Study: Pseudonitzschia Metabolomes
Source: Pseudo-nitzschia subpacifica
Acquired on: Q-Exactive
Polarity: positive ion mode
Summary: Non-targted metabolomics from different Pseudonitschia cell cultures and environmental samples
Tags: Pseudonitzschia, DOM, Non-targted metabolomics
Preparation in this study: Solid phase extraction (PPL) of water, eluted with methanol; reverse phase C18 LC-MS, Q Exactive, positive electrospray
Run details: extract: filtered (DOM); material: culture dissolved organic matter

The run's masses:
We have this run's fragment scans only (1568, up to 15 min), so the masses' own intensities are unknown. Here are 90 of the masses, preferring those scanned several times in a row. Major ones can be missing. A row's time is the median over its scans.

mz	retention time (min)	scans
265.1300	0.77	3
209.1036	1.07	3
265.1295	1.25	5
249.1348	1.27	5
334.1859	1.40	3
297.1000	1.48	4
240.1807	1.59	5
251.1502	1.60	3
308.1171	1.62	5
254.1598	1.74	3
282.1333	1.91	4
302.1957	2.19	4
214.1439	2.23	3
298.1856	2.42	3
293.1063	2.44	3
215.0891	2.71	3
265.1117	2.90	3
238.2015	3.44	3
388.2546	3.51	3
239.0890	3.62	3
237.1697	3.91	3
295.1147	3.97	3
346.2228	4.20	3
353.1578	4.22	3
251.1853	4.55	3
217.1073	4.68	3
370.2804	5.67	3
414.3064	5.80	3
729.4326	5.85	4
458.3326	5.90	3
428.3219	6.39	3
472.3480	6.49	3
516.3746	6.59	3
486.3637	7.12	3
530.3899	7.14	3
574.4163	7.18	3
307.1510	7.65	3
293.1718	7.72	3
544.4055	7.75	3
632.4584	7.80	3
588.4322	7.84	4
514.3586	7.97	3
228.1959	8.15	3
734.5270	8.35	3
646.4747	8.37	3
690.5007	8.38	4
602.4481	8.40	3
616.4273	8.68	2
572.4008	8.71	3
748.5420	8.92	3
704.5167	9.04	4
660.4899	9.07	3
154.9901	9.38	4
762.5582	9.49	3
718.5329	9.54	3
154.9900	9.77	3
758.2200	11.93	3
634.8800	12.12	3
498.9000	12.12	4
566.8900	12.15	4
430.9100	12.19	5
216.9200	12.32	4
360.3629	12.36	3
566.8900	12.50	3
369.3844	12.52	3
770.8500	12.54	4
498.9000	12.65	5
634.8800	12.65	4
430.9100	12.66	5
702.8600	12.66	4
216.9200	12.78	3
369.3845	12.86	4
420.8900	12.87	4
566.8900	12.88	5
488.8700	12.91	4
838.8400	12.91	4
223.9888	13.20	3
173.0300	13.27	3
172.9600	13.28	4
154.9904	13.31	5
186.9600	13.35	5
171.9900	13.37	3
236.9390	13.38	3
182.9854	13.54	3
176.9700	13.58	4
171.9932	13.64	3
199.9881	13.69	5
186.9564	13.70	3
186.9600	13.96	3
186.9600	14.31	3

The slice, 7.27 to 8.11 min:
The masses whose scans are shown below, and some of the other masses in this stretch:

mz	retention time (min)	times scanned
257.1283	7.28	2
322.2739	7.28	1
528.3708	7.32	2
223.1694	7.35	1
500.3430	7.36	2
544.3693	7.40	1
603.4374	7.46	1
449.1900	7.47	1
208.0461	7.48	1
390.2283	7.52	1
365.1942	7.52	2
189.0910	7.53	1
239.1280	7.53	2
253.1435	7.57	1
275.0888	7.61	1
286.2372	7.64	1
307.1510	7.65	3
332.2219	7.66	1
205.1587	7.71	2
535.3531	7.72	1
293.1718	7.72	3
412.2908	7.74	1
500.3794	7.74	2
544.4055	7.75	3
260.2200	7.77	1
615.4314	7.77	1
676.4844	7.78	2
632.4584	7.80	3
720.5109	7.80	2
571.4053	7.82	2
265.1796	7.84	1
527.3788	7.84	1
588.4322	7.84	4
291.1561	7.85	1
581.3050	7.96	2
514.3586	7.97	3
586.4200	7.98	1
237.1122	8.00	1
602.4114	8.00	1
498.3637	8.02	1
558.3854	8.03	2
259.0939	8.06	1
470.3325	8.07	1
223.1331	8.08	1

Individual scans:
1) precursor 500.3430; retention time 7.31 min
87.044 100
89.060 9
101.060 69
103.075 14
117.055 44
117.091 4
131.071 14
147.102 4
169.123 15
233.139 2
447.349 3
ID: Likely formula C23H46O10 ([M+NH4]+, ion C23H50NO10+). Estimated probability 0.97.
Annotated peaks: m/z 87.044 C4H7O2+ | m/z 89.060 C4H9O2+ | m/z 101.060 C5H9O2+ | m/z 103.075 C5H11O2+ | m/z 117.055 C5H9O3+ | m/z 131.071 C6H11O3+ | m/z 147.102 C7H15O3+ | m/z 169.123 C10H17O2+
Candidates for C23H46O10 [M+NH4]+, with the chance of each: 0.20 CCCCOCCOCCOCCOCCOCCOCCOCCOCCC(=O)OCC | 0.04 CCC(C)COCCOCCOCCOCCOCCOCCOCCOCCC(=O)OC | 0.76 none of these

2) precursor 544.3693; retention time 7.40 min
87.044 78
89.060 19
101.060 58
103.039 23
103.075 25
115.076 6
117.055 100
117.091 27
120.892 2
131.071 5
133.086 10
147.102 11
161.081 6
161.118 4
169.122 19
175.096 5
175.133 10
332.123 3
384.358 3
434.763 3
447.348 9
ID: Likely formula C25H50O11 ([M+NH4]+, ion C25H54NO11+). Estimated probability 0.98.
Annotated peaks: m/z 87.044 C4H7O2+ | m/z 89.060 C4H9O2+ | m/z 101.060 C5H9O2+ | m/z 103.039 C4H7O3+ | m/z 103.075 C5H11O2+ | m/z 115.076 C6H11O2+ | m/z 117.055 C5H9O3+ | m/z 117.091 C6H13O2+ | m/z 131.071 C6H11O3+ | m/z 133.086 C6H13O3+ | m/z 147.102 C7H15O3+ | m/z 161.081 C7H13O4+ | m/z 161.118 C8H17O3+ | m/z 169.122 C10H17O2+ | m/z 175.096 C8H15O4+ | m/z 175.133 C9H19O3+
Candidates for C25H50O11 [M+NH4]+, with the chance of each: 0.16 CCC(C)COCCOCCOCCOCCOCCOCCOCCOCCOCCC(=O)OC | 0.09 CCCCOCCOCCOCCOCCOCCOCCOCCOCCOCCC(=O)OCC | 0.03 CCCCCOCCOCCOCCOCCOCCOCCOCCOCCOCCC(=O)OC | 0.72 none of these

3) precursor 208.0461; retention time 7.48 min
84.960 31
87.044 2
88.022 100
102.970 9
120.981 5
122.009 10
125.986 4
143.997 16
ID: Likely formula C7H13NO2S2 ([M+H]+, ion C7H14NO2S2+). Estimated probability 0.97.
Annotated peaks: m/z 88.022 C3H6NS+ | m/z 122.009 C3H8NS2+ loss of C4H6O2
Candidates for C7H13NO2S2 [M+H]+, with the chance of each: 0.28 methyl 3-(dimethylcarbamothioylsulfanyl)propanoate, COC(=O)CCSC(=S)N(C)C | 0.07 CC(CC(=O)O)SC(=S)N(C)C (in silico) | 0.65 none of these

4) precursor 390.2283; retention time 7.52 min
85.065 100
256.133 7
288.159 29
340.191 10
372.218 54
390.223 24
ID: Composition C22H32NO5+; not identified further. Estimated probability 1.00.
Annotated peaks: m/z 85.065 C5H9O+ | m/z 256.133 C16H18NO2+ | m/z 288.159 C17H22NO3+ | m/z 340.191 C21H26NO3+ | m/z 372.218 C22H30NO4+ loss of H2O

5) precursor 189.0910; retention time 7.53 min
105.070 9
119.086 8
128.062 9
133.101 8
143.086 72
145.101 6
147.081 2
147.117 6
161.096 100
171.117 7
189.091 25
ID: Composition C12H13O2+; not identified further. Estimated probability 1.00.
Annotated peaks: m/z 105.070 C8H9+ loss of C4H4O2 | m/z 119.086 C9H11+ loss of C3H2O2 | m/z 133.101 C10H13+ loss of C2O2 | m/z 143.086 C11H11+ loss of CH2O2 | m/z 145.101 C11H13+ loss of CO2 | m/z 161.096 C11H13O+ loss of CO | m/z 189.091 C12H13O2+ (precursor)
Candidates for C12H14O3 [M+H-H2O]+, with the chance of each: 0.07 7-(5-oxocyclopenten-1-yl)hept-5-ynoic acid, O=C(O)CCCC#CCC1=CCCC1=O | 0.03 9-butylidene-8,10-dioxatricyclo[4.3.1.01,6]dec-4-en-7-one, CCCC=C1OC(=O)C23C=CCCC12O3 | 0.90 none of these

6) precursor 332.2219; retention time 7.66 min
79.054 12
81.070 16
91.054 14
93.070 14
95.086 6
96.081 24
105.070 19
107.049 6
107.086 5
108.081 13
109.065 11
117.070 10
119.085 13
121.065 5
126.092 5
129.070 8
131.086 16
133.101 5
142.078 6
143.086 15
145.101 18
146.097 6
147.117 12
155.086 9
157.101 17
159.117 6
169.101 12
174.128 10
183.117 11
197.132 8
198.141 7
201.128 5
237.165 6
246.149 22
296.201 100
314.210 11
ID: Composition C20H30NO3+; not identified further. Estimated probability 1.00.
Annotated peaks: m/z 79.054 C6H7+ | m/z 81.070 C6H9+ | m/z 91.054 C7H7+ | m/z 93.070 C7H9+ | m/z 95.086 C7H11+ | m/z 96.081 C6H10N+ | m/z 105.070 C8H9+ | m/z 107.049 C7H7O+ | m/z 107.086 C8H11+ | m/z 108.081 C7H10N+ | m/z 109.065 C7H9O+ | m/z 117.070 C9H9+ | m/z 119.085 C9H11+ | m/z 121.065 C8H9O+ | m/z 126.092 C7H12NO+ | m/z 129.070 C10H9+ | m/z 131.086 C10H11+ | m/z 133.101 C10H13+ | m/z 143.086 C11H11+ | m/z 145.101 C11H13+ | m/z 146.097 C10H12N+ | m/z 147.117 C11H15+ | m/z 155.086 C12H11+ | m/z 157.101 C12H13+ | m/z 159.117 C12H15+ | m/z 169.101 C13H13+ | m/z 174.128 C12H16N+ | m/z 183.117 C14H15+ | m/z 197.132 C15H17+ | m/z 201.128 C14H17O+ | m/z 237.165 C18H21+ | m/z 246.149 C15H20NO2+ loss of C5H10O | m/z 296.201 C20H26NO+ loss of 2 H2O

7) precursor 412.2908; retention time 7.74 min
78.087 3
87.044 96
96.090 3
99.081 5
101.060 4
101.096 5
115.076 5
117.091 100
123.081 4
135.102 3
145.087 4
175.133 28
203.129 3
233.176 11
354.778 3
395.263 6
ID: Likely formula C19H38O8 ([M+NH4]+, ion C19H42NO8+). Estimated probability 0.97.
Annotated peaks: m/z 87.044 C4H7O2+ | m/z 99.081 C6H11O+ | m/z 101.060 C5H9O2+ | m/z 101.096 C6H13O+ | m/z 115.076 C6H11O2+ | m/z 117.091 C6H13O2+ | m/z 145.087 C7H13O3+ | m/z 175.133 C9H19O3+ | m/z 233.176 C12H25O4+
Candidates for C19H38O8 [M+NH4]+, with the chance of each: 0.14 CC(O)COC(C)COC(C)COC(C)COC(C)COC(C)COC=O (in silico) | 0.06 CC(COC(C)COC(C)COC(C)COC(C)COC(C)CO)OC=O (in silico) | 0.80 none of these

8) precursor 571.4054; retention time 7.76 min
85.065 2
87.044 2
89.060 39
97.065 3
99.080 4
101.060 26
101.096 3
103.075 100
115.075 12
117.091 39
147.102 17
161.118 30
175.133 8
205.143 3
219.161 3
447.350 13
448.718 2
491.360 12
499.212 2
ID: Likely formula C28H58O11 ([M+H]+, ion C28H59O11+). Estimated probability 0.94. Likely class: Organooxygen compounds.
Annotated peaks: m/z 89.060 C4H9O2+ | m/z 101.060 C5H9O2+ | m/z 103.075 C5H11O2+ | m/z 115.075 C6H11O2+ | m/z 117.091 C6H13O2+ | m/z 147.102 C7H15O3+ | m/z 161.118 C8H17O3+ | m/z 175.133 C9H19O3+
Candidates for C28H58O11 [M+H]+, with the chance of each: 0.09 COCC(O)COC(C)COC(C)COC(C)COC(C)COC(C)COC(C)COC(C)COC(C)CO | 0.04 CC(CO)OCC(C)OCC(C)OCC(C)OCC(C)OCC(C)OCC(C)OCC(C)OCCOCCO (in silico) | 0.87 none of these

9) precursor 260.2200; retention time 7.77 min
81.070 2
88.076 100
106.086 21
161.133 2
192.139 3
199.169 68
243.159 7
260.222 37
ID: No formula scored well. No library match.

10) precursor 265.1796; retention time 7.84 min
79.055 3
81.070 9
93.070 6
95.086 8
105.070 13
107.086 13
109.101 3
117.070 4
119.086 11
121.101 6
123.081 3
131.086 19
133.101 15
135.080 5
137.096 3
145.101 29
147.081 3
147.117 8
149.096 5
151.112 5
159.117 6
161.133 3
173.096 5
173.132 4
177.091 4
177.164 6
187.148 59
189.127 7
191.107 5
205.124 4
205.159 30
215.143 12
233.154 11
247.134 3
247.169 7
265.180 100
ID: Composition C16H25O3+; not identified further. Estimated probability 1.00.
Annotated peaks: m/z 79.055 C6H7+ | m/z 81.070 C6H9+ | m/z 93.070 C7H9+ | m/z 95.086 C7H11+ | m/z 105.070 C8H9+ | m/z 107.086 C8H11+ | m/z 109.101 C8H13+ | m/z 117.070 C9H9+ | m/z 119.086 C9H11+ | m/z 121.101 C9H13+ | m/z 123.081 C8H11O+ | m/z 131.086 C10H11+ | m/z 133.101 C10H13+ | m/z 135.080 C9H11O+ | m/z 137.096 C9H13O+ | m/z 145.101 C11H13+ | m/z 147.081 C10H11O+ | m/z 147.117 C11H15+ | m/z 149.096 C10H13O+ | m/z 151.112 C10H15O+ | m/z 159.117 C12H15+ | m/z 161.133 C12H17+ | m/z 173.132 C13H17+ loss of C3H8O3 | m/z 177.091 C11H13O2+ loss of C5H12O | m/z 177.164 C13H21+ loss of C3H4O3 | m/z 187.148 C14H19+ loss of C2H6O3 | m/z 189.127 C13H17O+ loss of C3H8O2 | m/z 191.107 C12H15O2+ loss of C4H10O | m/z 205.159 C14H21O+ loss of C2H4O2 | m/z 215.143 C15H19O+ | m/z 233.154 C15H21O2+ loss of CH4O | m/z 247.169 C16H23O2+ loss of H2O | m/z 265.180 C16H25O3+ (precursor)

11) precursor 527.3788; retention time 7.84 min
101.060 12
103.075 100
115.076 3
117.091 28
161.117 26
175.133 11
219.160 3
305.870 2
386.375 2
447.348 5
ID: Likely formula C26H54O10 ([M+H]+, ion C26H55O10+). Estimated probability 0.97. Likely class: Organooxygen compounds.
Annotated peaks: m/z 101.060 C5H9O2+ | m/z 103.075 C5H11O2+ | m/z 117.091 C6H13O2+ | m/z 161.117 C8H17O3+ | m/z 175.133 C9H19O3+
Candidates for C26H54O10 [M+H]+, with the chance of each: 0.15 CCOCC(O)COC(C)COC(C)COC(C)COC(C)COC(C)COC(C)COC(C)CO | 0.09 CC(O)COC(C)COC(C)COC(C)COC(C)COC(C)COC(C)COC(C)COCCO (in silico) | 0.05 CC(CO)OCC(C)OCC(C)OCC(C)OCC(C)OCC(C)OCC(C)OCC(C)OCCO (in silico) | 0.71 none of these

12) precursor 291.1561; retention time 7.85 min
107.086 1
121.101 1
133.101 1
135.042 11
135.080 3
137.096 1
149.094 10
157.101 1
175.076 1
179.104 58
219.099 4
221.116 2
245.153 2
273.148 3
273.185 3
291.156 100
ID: Likely formula C15H24O4 ([M+Na]+, ion C15H24NaO4+). Estimated probability 0.78.
Annotated peaks: m/z 135.042 C6H8NaO2+ | m/z 135.080 C9H11O+ | m/z 149.094 C8H14NaO+ | m/z 179.104 C9H16NaO2+ | m/z 219.099 C11H16NaO3+ loss of C4H8O | m/z 291.156 C15H24NaO4+ (precursor)

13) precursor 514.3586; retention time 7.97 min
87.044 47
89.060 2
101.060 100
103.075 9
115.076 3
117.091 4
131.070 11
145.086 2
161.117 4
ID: Likely formula C24H48O10 ([M+NH4]+, ion C24H52NO10+). Estimated probability 0.92.
Annotated peaks: m/z 87.044 C4H7O2+ | m/z 101.060 C5H9O2+ | m/z 103.075 C5H11O2+ | m/z 117.091 C6H13O2+ | m/z 131.070 C6H11O3+

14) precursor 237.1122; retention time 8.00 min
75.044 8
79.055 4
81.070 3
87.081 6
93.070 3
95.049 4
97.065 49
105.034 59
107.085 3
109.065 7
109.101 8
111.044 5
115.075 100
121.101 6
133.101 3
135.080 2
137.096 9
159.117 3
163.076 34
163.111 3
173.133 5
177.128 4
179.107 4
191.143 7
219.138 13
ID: Likely formula C13H16O4 ([M+H]+, ion C13H17O4+). Estimated probability 0.94. Likely class: Benzene and substituted derivatives.
Annotated peaks: m/z 75.044 C3H7O2+ | m/z 87.081 C5H11O+ | m/z 97.065 C6H9O+ | m/z 105.034 C7H5O+ | m/z 109.065 C7H9O+ | m/z 109.101 C8H13+ | m/z 111.044 C6H7O2+ | m/z 115.075 C6H11O2+ | m/z 121.101 C9H13+ | m/z 137.096 C9H13O+ | m/z 163.076 C10H11O2+ loss of C3H6O2 | m/z 179.107 C11H15O2+ loss of C2H2O2

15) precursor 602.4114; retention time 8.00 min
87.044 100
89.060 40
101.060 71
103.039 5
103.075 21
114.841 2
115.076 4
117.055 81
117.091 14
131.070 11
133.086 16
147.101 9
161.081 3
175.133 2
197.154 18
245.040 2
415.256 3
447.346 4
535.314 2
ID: Likely formula C28H56O12 ([M+NH4]+, ion C28H60NO12+). Estimated probability 0.96.
Annotated peaks: m/z 87.044 C4H7O2+ | m/z 89.060 C4H9O2+ | m/z 101.060 C5H9O2+ | m/z 103.039 C4H7O3+ | m/z 103.075 C5H11O2+ | m/z 117.055 C5H9O3+ | m/z 117.091 C6H13O2+ | m/z 131.070 C6H11O3+ | m/z 133.086 C6H13O3+ | m/z 147.101 C7H15O3+ | m/z 197.154 C12H21O2+
Candidates for C28H56O12 [M+NH4]+, with the chance of each: 0.31 CCCCCCOCCOCCOCCOCCOCCOCCOCCOCCOCCOCCC(=O)OC | 0.05 CCOC(=O)CCOCCOCCOCCOCCOCCOCCOCCOCCOCCOCC(C)CC | 0.64 none of these

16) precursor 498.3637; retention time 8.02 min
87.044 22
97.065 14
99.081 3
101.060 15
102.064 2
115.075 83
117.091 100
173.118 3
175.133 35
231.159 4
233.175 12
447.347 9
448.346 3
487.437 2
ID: Likely formula C24H48O9 ([M+NH4]+, ion C24H52NO9+). Estimated probability 0.91.
Annotated peaks: m/z 87.044 C4H7O2+ | m/z 97.065 C6H9O+ | m/z 101.060 C5H9O2+ | m/z 115.075 C6H11O2+ | m/z 117.091 C6H13O2+ | m/z 175.133 C9H19O3+ | m/z 233.175 C12H25O4+

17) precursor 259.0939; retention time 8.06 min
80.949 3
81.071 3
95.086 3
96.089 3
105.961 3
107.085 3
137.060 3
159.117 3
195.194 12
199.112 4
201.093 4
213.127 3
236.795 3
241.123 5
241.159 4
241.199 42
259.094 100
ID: Comes out with scan 14, and together they fit one molecule, C13H16O4, as [M+H]+ there and [M+Na]+ here. So this ion is probably C13H16NaO4+.

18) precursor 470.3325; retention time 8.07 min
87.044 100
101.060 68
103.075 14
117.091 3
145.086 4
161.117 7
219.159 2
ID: Likely formula C22H44O9 ([M+NH4]+, ion C22H48NO9+). Estimated probability 0.93.
Annotated peaks: m/z 87.044 C4H7O2+ | m/z 101.060 C5H9O2+ | m/z 103.075 C5H11O2+ | m/z 161.117 C8H17O3+

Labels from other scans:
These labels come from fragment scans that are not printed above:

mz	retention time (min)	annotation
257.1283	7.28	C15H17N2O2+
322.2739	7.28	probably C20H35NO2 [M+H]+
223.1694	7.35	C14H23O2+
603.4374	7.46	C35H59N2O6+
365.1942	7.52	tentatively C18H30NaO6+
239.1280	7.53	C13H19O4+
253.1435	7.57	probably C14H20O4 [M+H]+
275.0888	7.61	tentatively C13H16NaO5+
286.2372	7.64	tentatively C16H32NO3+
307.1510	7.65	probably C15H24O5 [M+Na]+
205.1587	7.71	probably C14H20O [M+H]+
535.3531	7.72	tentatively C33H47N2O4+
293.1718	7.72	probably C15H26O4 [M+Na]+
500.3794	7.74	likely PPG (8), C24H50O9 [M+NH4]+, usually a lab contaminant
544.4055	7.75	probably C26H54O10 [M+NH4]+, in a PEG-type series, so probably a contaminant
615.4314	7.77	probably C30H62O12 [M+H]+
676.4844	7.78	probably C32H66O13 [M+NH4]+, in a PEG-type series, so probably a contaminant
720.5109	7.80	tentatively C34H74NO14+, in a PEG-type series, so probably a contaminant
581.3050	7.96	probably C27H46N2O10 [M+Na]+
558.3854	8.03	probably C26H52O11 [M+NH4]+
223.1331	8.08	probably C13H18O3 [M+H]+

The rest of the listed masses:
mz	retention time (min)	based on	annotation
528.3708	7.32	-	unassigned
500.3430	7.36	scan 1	probably C23H46O10 [M+NH4]+
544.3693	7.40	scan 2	probably C25H50O11 [M+NH4]+
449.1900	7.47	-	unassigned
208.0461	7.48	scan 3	probably C7H13NO2S2 [M+H]+
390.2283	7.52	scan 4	C22H32NO5+
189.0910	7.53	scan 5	C12H13O2+
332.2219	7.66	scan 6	C20H30NO3+
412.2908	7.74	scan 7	probably C19H38O8 [M+NH4]+
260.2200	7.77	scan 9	unassigned
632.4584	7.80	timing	probably [M+NH4]+ of the molecule that gives 615.4314 (C30H62O12)
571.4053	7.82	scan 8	probably C28H58O11 [M+H]+
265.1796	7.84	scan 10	C16H25O3+
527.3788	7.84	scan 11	probably C26H54O10 [M+H]+
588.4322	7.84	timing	probably [M+NH4]+ of the molecule that gives 571.4053 (C28H58O11)
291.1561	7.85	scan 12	probably C15H24O4 [M+Na]+
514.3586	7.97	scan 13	probably C24H48O10 [M+NH4]+
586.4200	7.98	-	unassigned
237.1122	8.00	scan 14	probably C13H16O4 [M+H]+
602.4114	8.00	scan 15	probably C28H56O12 [M+NH4]+
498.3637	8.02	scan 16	probably C24H48O9 [M+NH4]+
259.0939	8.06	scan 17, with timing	probably [M+Na]+ of the molecule that gives 237.1122 (C13H16O4)
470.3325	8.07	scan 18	probably C22H44O9 [M+NH4]+

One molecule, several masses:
- At 7.77 min, 2 masses probably come from one molecule, C30H62O12: 615.4314 [M+H]+ and 632.4584 [M+NH4]+.
- At 7.82 min, 2 masses probably come from one molecule, C28H58O11: 571.4053 [M+H]+ and 588.4322 [M+NH4]+.
- At 8.00 min, 2 masses probably come from one molecule, C13H16O4: 237.1122 [M+H]+ and 259.0939 [M+Na]+.